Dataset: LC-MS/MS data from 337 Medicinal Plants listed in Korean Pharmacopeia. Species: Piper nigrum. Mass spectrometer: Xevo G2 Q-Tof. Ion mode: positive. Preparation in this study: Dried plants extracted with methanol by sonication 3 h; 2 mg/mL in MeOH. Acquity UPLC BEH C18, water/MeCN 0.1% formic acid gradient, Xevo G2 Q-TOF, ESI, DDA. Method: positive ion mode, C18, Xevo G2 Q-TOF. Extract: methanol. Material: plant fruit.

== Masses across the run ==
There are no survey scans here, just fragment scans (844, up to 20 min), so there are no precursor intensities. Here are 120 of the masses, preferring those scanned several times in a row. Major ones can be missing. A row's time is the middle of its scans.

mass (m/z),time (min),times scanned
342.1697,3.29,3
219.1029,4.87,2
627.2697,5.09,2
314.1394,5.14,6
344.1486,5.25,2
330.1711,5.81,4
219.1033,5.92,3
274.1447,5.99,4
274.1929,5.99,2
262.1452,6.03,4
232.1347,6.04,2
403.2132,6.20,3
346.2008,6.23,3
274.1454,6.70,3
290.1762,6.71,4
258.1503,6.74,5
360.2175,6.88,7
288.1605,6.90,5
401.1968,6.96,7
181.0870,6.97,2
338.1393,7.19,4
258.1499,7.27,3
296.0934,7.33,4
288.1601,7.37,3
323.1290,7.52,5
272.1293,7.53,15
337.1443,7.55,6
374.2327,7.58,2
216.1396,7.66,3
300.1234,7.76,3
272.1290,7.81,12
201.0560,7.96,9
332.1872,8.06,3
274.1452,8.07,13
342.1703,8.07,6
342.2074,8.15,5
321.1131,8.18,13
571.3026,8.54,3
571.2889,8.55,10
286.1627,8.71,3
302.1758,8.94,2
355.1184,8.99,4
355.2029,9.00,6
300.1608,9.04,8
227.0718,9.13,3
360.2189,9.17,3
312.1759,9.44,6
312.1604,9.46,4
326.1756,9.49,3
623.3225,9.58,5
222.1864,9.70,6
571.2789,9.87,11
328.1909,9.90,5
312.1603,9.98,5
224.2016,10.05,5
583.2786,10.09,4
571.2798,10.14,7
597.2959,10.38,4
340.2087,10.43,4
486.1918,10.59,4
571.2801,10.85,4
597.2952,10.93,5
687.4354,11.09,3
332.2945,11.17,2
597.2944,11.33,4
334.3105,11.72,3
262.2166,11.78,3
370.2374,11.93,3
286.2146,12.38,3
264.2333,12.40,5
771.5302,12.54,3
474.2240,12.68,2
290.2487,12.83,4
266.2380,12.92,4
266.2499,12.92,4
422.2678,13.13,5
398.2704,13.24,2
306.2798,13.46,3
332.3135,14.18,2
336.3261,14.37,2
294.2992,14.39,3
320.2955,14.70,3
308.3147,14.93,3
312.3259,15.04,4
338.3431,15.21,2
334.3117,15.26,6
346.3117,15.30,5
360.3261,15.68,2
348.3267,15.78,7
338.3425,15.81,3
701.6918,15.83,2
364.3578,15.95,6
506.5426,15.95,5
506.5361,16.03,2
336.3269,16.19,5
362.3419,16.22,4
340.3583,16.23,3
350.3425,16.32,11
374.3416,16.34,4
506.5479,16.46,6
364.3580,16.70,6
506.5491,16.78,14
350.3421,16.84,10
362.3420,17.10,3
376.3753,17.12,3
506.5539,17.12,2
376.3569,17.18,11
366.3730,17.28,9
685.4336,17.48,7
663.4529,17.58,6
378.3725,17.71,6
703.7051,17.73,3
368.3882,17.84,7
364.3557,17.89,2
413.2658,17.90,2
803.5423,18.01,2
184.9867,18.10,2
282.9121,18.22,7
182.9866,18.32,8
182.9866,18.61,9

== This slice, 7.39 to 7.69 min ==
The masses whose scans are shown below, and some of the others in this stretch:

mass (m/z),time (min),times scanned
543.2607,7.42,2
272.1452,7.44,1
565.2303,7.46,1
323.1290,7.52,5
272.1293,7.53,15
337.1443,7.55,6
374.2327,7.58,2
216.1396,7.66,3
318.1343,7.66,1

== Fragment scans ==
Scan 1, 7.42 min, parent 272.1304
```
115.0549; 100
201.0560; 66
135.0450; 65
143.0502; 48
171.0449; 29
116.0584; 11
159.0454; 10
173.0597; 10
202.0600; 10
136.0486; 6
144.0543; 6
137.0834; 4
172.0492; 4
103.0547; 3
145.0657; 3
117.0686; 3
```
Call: Neutral formula C16H17NO3 ([M+H]+); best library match Piperyline, SMILES O=C(C=CC=Cc1ccc2c(c1)OCO2)N1CCCC1.
Fragment ions:
  201.0560: C12H9O3+ loss of C4H9N
  173.0597: C11H9O2+ loss of C5H9NO
  171.0449: C11H7O2+ loss of C5H11NO
  159.0454: C10H7O2+ loss of C6H11NO
  145.0657: C10H9O+ loss of C6H9NO2
  143.0502: C10H7O+ loss of C6H11NO2
  135.0450: C8H7O2+ loss of C8H11NO
  115.0549: C9H7+ loss of C7H11NO3
  103.0547: C8H7+ loss of C8H11NO3

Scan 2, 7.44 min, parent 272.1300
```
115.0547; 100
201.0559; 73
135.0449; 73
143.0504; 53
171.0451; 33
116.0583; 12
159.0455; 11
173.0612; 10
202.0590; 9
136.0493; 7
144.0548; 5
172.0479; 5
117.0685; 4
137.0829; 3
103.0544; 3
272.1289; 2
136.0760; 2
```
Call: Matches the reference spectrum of Piperyline. Formula C16H17NO3, ion [M+H]+, structure O=C(C=CC=Cc1ccc2c(c1)OCO2)N1CCCC1.
Fragment ions:
  272.1289: C16H18NO3+ precursor
  201.0559: C12H9O3+ loss of C4H9N
  173.0612: C11H9O2+ loss of C5H9NO
  171.0451: C11H7O2+ loss of C5H11NO
  159.0455: C10H7O2+ loss of C6H11NO
  143.0504: C10H7O+ loss of C6H11NO2
  136.0760: C8H10NO+ loss of C8H8O2
  135.0449: C8H7O2+ loss of C8H11NO
  115.0547: C9H7+ loss of C7H11NO3
  103.0544: C8H7+ loss of C8H11NO3

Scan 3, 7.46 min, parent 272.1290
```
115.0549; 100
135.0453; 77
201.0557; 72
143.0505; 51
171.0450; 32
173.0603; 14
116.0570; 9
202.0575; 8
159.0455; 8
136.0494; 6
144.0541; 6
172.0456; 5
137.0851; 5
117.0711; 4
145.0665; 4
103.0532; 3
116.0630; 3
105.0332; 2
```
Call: Piperyline, C16H17NO3, [M+H]+, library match (level 2). SMILES O=C(C=CC=Cc1ccc2c(c1)OCO2)N1CCCC1. (Organoheterocyclic compounds > Benzodioxoles).
Fragment ions:
  201.0557: C12H9O3+ loss of C4H9N
  173.0603: C11H9O2+ loss of C5H9NO
  171.0450: C11H7O2+ loss of C5H11NO
  159.0455: C10H7O2+ loss of C6H11NO
  145.0665: C10H9O+ loss of C6H9NO2
  143.0505: C10H7O+ loss of C6H11NO2
  135.0453: C8H7O2+ loss of C8H11NO
  117.0711: C9H9+ loss of C7H9NO3
  115.0549: C9H7+ loss of C7H11NO3
  105.0332: C7H5O+ loss of C9H13NO2

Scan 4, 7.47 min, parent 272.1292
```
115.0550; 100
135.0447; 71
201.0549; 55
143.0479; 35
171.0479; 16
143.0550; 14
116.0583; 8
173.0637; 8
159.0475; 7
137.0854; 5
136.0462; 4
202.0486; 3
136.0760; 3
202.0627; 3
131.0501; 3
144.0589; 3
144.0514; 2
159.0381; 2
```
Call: Level 2: Piperyline | C16H17NO3 | [M+H]+ | O=C(C=CC=Cc1ccc2c(c1)OCO2)N1CCCC1. Class: Organoheterocyclic compounds / Benzodioxoles.
Fragment ions:
  201.0549: C12H9O3+ loss of C4H9N
  136.0760: C8H10NO+ loss of C8H8O2
  135.0447: C8H7O2+ loss of C8H11NO
  131.0501: C9H7O+ loss of C7H11NO2
  115.0550: C9H7+ loss of C7H11NO3

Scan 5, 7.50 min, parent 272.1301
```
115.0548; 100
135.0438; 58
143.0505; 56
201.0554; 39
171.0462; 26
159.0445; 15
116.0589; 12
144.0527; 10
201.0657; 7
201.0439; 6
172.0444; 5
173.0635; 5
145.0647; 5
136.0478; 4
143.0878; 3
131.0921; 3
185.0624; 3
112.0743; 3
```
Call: Formula C16H17NO3, ion [M+H]+. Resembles Piperyline (O=C(C=CC=Cc1ccc2c(c1)OCO2)N1CCCC1) but not peak for peak; possibly an isomer.
Fragment ions:
  201.0554: C12H9O3+ loss of C4H9N
  171.0462: C11H7O2+ loss of C5H11NO
  159.0445: C10H7O2+ loss of C6H11NO
  145.0647: C10H9O+ loss of C6H9NO2
  143.0505: C10H7O+ loss of C6H11NO2
  135.0438: C8H7O2+ loss of C8H11NO
  115.0548: C9H7+ loss of C7H11NO3

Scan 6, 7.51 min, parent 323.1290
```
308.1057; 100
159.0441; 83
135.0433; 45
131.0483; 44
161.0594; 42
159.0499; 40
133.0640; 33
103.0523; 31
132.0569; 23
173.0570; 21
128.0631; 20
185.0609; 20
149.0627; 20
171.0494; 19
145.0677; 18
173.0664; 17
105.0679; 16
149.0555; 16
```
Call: Ion C20H19O4+, likely [M+H]+ of C20H18O4; structure open.

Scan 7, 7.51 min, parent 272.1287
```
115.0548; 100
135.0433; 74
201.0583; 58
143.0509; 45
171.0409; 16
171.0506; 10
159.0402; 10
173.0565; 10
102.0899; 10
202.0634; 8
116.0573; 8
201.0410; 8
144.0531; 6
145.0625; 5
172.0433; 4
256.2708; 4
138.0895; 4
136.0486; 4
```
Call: Ion formula C16H18NO3+; adduct and structure open. A better scan would help confirm this.

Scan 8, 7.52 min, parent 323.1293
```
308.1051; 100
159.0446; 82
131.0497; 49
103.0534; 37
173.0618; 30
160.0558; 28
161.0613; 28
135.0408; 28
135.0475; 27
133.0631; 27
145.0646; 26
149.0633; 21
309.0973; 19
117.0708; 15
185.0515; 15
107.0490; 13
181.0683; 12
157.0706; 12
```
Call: Best ion formula, uncertain: C20H19O4+.
Fragment ions:
  173.0618: C11H9O2+ loss of C9H10O2
  161.0613: C10H9O2+ loss of C10H10O2
  159.0446: C10H7O2+ loss of C10H12O2
  145.0646: C10H9O+ loss of C10H10O3
  131.0497: C9H7O+ loss of C11H12O3
  117.0708: C9H9+
  107.0490: C7H7O+

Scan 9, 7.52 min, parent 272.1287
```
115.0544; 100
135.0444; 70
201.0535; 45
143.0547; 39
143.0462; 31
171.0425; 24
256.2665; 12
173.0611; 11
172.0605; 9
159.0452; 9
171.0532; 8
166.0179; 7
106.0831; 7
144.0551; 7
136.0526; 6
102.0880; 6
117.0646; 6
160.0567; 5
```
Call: Ion formula C16H18NO3+; adduct and structure open. Class: Benzodioxoles. A better scan would help confirm this.
Fragment ions:
  173.0611: C11H9O2+ loss of C5H9NO
  159.0452: C10H7O2+ loss of C6H11NO
  135.0444: C8H7O2+ loss of C8H11NO
  115.0544: C9H7+ loss of C7H11NO3

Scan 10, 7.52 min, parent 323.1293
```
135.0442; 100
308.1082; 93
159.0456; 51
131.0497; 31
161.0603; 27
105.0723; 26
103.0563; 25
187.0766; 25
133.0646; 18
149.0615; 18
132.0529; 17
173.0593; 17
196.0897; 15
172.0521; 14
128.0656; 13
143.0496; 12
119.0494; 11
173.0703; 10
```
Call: Ion C20H19O4+, likely [M+H]+ of C20H18O4; structure open.
Fragment ions:
  187.0766: C12H11O2+ loss of C8H8O2
  173.0593: C11H9O2+ loss of C9H10O2
  161.0603: C10H9O2+ loss of C10H10O2
  159.0456: C10H7O2+ loss of C10H12O2
  149.0615: C9H9O2+ loss of C11H10O2
  143.0496: C10H7O+ loss of C10H12O3
  135.0442: C8H7O2+ loss of C12H12O2
  133.0646: C9H9O+ loss of C11H10O3
  131.0497: C9H7O+ loss of C11H12O3
  119.0494: C8H7O+
  103.0563: C8H7+

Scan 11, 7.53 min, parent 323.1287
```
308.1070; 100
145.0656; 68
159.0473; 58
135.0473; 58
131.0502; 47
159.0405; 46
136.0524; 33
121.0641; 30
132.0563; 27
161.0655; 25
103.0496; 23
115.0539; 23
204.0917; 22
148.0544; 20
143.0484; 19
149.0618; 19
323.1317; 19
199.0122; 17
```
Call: Best ion formula, uncertain: C20H19O4+.

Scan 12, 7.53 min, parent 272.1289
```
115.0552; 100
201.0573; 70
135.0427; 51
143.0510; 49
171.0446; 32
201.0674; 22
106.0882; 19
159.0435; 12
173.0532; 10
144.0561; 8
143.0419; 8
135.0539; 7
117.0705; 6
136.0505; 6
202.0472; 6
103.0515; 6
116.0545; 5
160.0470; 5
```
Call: [M+H]+ of C16H17NO3; best candidate, uncertain: Piperyline, O=C(C=CC=Cc1ccc2c(c1)OCO2)N1CCCC1. Class: Benzodioxoles. A better scan would help confirm this.
Fragment ions:
  201.0573: C12H9O3+ loss of C4H9N
  171.0446: C11H7O2+ loss of C5H11NO
  143.0510: C10H7O+ loss of C6H11NO2
  117.0705: C9H9+ loss of C7H9NO3
  115.0552: C9H7+ loss of C7H11NO3
  106.0882: C4H12NO2+ loss of C12H6O
Candidates, with the chance of each:
  Piperyline, O=C(C=CC=Cc1ccc2c(c1)OCO2)N1CCCC1 as [M+H]+ 0.53
  CC(C)(O)CNC(=O)C=CC=Cc1ccc2c(c1)OCO2 as [M+H-H2O]+ 0.04
  none of these 0.43

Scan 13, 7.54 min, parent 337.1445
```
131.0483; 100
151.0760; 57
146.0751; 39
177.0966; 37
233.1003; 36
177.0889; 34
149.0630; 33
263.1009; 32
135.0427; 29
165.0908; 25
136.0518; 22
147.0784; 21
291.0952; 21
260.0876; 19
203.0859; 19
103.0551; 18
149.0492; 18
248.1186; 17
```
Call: Small ions: 103.0551 C8H7+.

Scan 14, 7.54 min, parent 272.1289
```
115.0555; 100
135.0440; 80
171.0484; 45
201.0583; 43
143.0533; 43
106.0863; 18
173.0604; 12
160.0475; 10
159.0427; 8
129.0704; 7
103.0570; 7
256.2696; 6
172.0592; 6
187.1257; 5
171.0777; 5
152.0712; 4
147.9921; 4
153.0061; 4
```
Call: [M+H]+ of C16H17NO3; best candidate, uncertain: Piperyline, O=C(C=CC=Cc1ccc2c(c1)OCO2)N1CCCC1. A better scan would help confirm this.
Fragment ions:
  173.0604: C11H9O2+ loss of C5H9NO
  152.0712: C8H10NO2+ loss of C8H8O
  135.0440: C8H7O2+ loss of C8H11NO
  129.0704: C10H9+ loss of C6H9NO3
  115.0555: C9H7+ loss of C7H11NO3
  106.0863: C4H12NO2+ loss of C12H6O
Candidates for C16H17NO3 [M+H]+, with the chance of each:
  Piperyline, O=C(C=CC=Cc1ccc2c(c1)OCO2)N1CCCC1 0.53
  none of these 0.47

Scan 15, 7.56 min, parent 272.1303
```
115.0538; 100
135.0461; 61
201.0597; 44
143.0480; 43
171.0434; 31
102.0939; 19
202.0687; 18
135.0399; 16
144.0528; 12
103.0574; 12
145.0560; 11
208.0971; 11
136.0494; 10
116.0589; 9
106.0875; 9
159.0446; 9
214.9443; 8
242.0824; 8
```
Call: [M+H]+ of C16H17NO3; best candidate, uncertain: Piperyline, O=C(C=CC=Cc1ccc2c(c1)OCO2)N1CCCC1.

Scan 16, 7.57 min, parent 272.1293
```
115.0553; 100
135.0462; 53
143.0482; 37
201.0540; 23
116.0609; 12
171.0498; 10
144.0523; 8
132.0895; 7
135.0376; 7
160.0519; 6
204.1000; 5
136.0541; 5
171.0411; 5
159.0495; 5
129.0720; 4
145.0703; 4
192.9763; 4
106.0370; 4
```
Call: Ion formula C16H18NO3+; adduct and structure open.
Fragment ions:
  135.0462: C8H7O2+ loss of C8H11NO
  129.0720: C10H9+ loss of C6H9NO3
  115.0553: C9H7+ loss of C7H11NO3

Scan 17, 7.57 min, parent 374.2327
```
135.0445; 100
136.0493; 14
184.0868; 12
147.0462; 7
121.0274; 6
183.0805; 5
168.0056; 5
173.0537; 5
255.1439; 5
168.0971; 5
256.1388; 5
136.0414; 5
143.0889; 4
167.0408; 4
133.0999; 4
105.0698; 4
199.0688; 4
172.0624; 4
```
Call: Best ion formula, uncertain: C22H32NO4+.
Fragment ions:
  183.0805: C13H11O+ loss of C9H21NO3
  147.0462: C9H7O2+
  136.0414: C7H6NO2+
  135.0445: C8H7O2+

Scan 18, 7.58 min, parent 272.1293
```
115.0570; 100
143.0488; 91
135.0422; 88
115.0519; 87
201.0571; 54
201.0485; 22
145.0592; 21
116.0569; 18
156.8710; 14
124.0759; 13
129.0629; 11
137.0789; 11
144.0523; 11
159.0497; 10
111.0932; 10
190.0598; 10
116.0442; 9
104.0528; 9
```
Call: Ion formula C16H18NO3+; adduct and structure open. Some main peaks are unassigned, so the spectrum may be mixed.

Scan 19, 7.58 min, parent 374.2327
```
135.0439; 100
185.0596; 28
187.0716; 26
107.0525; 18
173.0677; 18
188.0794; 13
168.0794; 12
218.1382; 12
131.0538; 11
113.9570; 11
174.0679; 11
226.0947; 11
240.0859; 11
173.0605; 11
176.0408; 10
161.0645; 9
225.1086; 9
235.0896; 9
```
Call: Best ion formula, uncertain: C22H32NO4+.
Fragment ions:
  218.1382: C10H20NO4+ loss of C12H12
  185.0596: C12H9O2+ loss of C10H23NO2
  173.0605: C11H9O2+
  135.0439: C8H7O2+

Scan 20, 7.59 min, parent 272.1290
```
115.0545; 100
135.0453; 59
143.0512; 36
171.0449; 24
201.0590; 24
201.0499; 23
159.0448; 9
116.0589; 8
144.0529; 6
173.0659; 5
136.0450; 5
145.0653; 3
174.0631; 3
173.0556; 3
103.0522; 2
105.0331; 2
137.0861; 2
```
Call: [M+H]+ of Piperyline (C16H17NO3); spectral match. O=C(C=CC=Cc1ccc2c(c1)OCO2)N1CCCC1.
Fragment ions:
  171.0449: C11H7O2+ loss of C5H11NO
  159.0448: C10H7O2+ loss of C6H11NO
  145.0653: C10H9O+ loss of C6H9NO2
  143.0512: C10H7O+ loss of C6H11NO2
  135.0453: C8H7O2+ loss of C8H11NO
  115.0545: C9H7+ loss of C7H11NO3
  105.0331: C7H5O+ loss of C9H13NO2

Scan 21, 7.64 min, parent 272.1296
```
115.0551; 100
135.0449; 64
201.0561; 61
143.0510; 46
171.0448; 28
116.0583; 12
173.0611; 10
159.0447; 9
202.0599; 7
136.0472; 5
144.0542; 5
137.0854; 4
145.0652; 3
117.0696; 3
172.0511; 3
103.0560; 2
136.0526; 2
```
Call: Level 2: Piperyline | C16H17NO3 | [M+H]+ | O=C(C=CC=Cc1ccc2c(c1)OCO2)N1CCCC1.
Fragment ions:
  201.0561: C12H9O3+ loss of C4H9N
  173.0611: C11H9O2+ loss of C5H9NO
  171.0448: C11H7O2+ loss of C5H11NO
  159.0447: C10H7O2+ loss of C6H11NO
  145.0652: C10H9O+ loss of C6H9NO2
  143.0510: C10H7O+ loss of C6H11NO2
  135.0449: C8H7O2+ loss of C8H11NO
  117.0696: C9H9+ loss of C7H9NO3
  115.0551: C9H7+ loss of C7H11NO3
  103.0560: C8H7+ loss of C8H11NO3

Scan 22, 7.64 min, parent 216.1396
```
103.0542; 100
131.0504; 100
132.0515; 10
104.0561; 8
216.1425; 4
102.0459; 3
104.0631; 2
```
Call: Ion formula C14H18NO+; adduct and structure open. Class: Cinnamic acids and derivatives.
Fragment ions:
  131.0504: C9H7O+ loss of C5H11N
  103.0542: C8H7+ loss of C6H11NO

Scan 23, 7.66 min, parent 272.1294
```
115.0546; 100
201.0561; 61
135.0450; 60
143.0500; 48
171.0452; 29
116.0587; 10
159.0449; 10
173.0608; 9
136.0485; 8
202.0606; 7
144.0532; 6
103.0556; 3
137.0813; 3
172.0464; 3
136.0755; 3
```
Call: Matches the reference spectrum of Piperyline. Formula C16H17NO3, ion [M+H]+, structure O=C(C=CC=Cc1ccc2c(c1)OCO2)N1CCCC1. Compound class: Benzodioxoles.
Fragment ions:
  201.0561: C12H9O3+ loss of C4H9N
  173.0608: C11H9O2+ loss of C5H9NO
  171.0452: C11H7O2+ loss of C5H11NO
  159.0449: C10H7O2+ loss of C6H11NO
  143.0500: C10H7O+ loss of C6H11NO2
  136.0755: C8H10NO+ loss of C8H8O2
  135.0450: C8H7O2+ loss of C8H11NO
  115.0546: C9H7+ loss of C7H11NO3
  103.0556: C8H7+ loss of C8H11NO3

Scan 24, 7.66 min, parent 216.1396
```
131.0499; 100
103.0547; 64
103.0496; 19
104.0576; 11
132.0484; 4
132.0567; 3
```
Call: Ion formula C14H18NO+; adduct and structure open.
Fragment ions:
  131.0499: C9H7O+ loss of C5H11N
  103.0547: C8H7+ loss of C6H11NO

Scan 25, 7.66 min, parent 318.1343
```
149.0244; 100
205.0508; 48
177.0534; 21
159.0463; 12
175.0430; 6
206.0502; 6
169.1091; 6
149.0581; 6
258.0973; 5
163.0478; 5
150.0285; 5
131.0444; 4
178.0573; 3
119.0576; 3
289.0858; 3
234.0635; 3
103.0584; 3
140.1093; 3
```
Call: Ion formula C17H20NO5+; adduct and structure open. This ion alone may not settle the call.
Fragment ions:
  205.0508: C11H9O4+ loss of C6H11NO
  159.0463: C10H7O2+ loss of C7H13NO3
  149.0244: C8H5O3+ loss of C9H15NO2

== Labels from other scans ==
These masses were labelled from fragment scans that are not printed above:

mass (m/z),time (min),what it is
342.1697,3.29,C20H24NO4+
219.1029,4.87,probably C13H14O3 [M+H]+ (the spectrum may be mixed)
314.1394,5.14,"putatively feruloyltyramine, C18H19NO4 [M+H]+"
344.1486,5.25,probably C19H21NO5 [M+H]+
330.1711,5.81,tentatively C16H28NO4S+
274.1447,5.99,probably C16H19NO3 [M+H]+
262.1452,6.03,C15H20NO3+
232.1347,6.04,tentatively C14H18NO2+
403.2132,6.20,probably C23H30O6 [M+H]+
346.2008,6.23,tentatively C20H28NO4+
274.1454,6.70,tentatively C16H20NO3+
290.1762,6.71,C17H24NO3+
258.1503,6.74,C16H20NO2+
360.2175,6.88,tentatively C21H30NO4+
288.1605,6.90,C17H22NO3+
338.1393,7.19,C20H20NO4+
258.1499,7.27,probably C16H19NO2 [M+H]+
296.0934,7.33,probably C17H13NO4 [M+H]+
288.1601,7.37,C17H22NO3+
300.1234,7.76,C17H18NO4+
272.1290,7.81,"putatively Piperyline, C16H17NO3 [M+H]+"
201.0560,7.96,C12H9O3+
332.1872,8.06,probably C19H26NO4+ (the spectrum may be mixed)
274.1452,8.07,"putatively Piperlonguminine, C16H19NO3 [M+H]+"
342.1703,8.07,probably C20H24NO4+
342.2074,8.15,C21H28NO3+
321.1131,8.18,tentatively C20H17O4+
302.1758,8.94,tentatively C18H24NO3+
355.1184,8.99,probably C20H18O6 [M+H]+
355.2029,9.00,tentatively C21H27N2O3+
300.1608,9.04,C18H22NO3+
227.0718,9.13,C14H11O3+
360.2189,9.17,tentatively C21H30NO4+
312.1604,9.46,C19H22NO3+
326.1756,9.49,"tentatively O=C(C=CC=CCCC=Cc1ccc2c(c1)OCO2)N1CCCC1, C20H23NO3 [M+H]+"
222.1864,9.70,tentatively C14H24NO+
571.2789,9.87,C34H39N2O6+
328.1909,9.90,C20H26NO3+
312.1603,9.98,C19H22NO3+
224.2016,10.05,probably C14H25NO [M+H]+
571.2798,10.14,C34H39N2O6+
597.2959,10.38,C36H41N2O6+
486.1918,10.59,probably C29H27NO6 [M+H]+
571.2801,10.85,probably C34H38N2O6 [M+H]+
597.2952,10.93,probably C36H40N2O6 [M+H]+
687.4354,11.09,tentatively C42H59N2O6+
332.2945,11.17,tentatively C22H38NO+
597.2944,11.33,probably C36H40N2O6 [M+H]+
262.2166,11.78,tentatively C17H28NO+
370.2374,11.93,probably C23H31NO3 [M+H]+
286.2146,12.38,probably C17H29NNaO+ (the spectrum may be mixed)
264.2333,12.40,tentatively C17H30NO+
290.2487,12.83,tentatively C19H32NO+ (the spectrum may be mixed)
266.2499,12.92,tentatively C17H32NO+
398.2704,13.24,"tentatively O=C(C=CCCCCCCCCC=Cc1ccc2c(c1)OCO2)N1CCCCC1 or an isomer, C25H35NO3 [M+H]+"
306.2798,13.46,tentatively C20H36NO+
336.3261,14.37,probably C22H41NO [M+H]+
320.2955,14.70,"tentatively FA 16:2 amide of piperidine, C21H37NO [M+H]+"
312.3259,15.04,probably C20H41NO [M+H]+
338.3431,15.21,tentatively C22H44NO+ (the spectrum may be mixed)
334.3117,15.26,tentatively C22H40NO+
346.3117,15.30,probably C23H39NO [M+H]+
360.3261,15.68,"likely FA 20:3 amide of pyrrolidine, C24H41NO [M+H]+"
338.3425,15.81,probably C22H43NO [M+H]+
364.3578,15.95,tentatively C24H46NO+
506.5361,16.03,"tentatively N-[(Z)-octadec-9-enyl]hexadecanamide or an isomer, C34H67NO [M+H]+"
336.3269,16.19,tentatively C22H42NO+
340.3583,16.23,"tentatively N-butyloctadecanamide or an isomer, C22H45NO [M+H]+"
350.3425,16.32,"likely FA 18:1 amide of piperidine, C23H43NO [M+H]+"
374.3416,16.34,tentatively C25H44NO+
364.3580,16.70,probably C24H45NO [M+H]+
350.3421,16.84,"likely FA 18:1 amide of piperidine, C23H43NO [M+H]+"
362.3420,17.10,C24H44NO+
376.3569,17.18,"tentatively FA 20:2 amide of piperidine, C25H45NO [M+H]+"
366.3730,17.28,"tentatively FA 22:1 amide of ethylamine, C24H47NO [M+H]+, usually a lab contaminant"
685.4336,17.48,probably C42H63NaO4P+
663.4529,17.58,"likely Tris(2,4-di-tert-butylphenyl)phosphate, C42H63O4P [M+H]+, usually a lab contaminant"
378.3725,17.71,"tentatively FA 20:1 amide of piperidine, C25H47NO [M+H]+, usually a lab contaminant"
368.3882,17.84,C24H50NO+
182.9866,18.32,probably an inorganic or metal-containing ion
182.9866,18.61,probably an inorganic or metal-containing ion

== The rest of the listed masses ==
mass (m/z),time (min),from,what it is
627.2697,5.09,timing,probably [2M+H]+ of the molecule that gives 314.1394 (putatively feruloyltyramine)
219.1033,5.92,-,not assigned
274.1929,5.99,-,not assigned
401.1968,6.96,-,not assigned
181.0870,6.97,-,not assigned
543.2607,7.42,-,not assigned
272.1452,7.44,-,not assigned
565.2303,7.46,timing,probably [2M+Na]+ of the molecule that gives 272.1293 (putatively Piperyline)
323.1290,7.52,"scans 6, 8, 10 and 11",probably C20H18O4 [M+H]+
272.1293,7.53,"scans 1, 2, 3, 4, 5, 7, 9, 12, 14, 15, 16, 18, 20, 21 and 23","putatively Piperyline, C16H17NO3 [M+H]+"
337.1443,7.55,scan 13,not assigned
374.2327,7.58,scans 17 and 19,tentatively C22H32NO4+
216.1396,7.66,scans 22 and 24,C14H18NO+
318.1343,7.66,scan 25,probably C17H20NO5+
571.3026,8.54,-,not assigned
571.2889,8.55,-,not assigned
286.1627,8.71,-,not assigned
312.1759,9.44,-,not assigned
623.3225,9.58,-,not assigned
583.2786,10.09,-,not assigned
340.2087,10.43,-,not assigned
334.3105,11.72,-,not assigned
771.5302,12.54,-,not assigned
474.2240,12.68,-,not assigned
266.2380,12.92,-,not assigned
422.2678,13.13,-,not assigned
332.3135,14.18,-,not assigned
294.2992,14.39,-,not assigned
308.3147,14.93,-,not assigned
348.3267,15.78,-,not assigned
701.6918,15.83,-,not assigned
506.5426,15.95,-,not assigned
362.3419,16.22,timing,probably [M+Na]+ of the molecule that gives 340.3583 (tentatively N-butyloctadecanamide or an isomer)
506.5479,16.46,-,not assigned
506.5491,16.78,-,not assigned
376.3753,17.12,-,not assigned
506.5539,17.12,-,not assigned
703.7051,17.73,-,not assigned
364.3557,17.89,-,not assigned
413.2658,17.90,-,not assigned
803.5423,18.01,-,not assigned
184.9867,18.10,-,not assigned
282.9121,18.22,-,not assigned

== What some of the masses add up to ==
- At 5.14 min, 2 masses probably come from one molecule, putatively feruloyltyramine (C18H19NO4): 314.1394 [M+H]+ and 627.2697 [2M+H]+.
- At 7.53 min, 2 masses probably come from one molecule, putatively Piperyline (C16H17NO3): 272.1293 [M+H]+ and 565.2303 [2M+Na]+.
- At 16.23 min, 2 masses probably come from one molecule, tentatively N-butyloctadecanamide or an isomer (C22H45NO): 340.3583 [M+H]+ and 362.3419 [M+Na]+.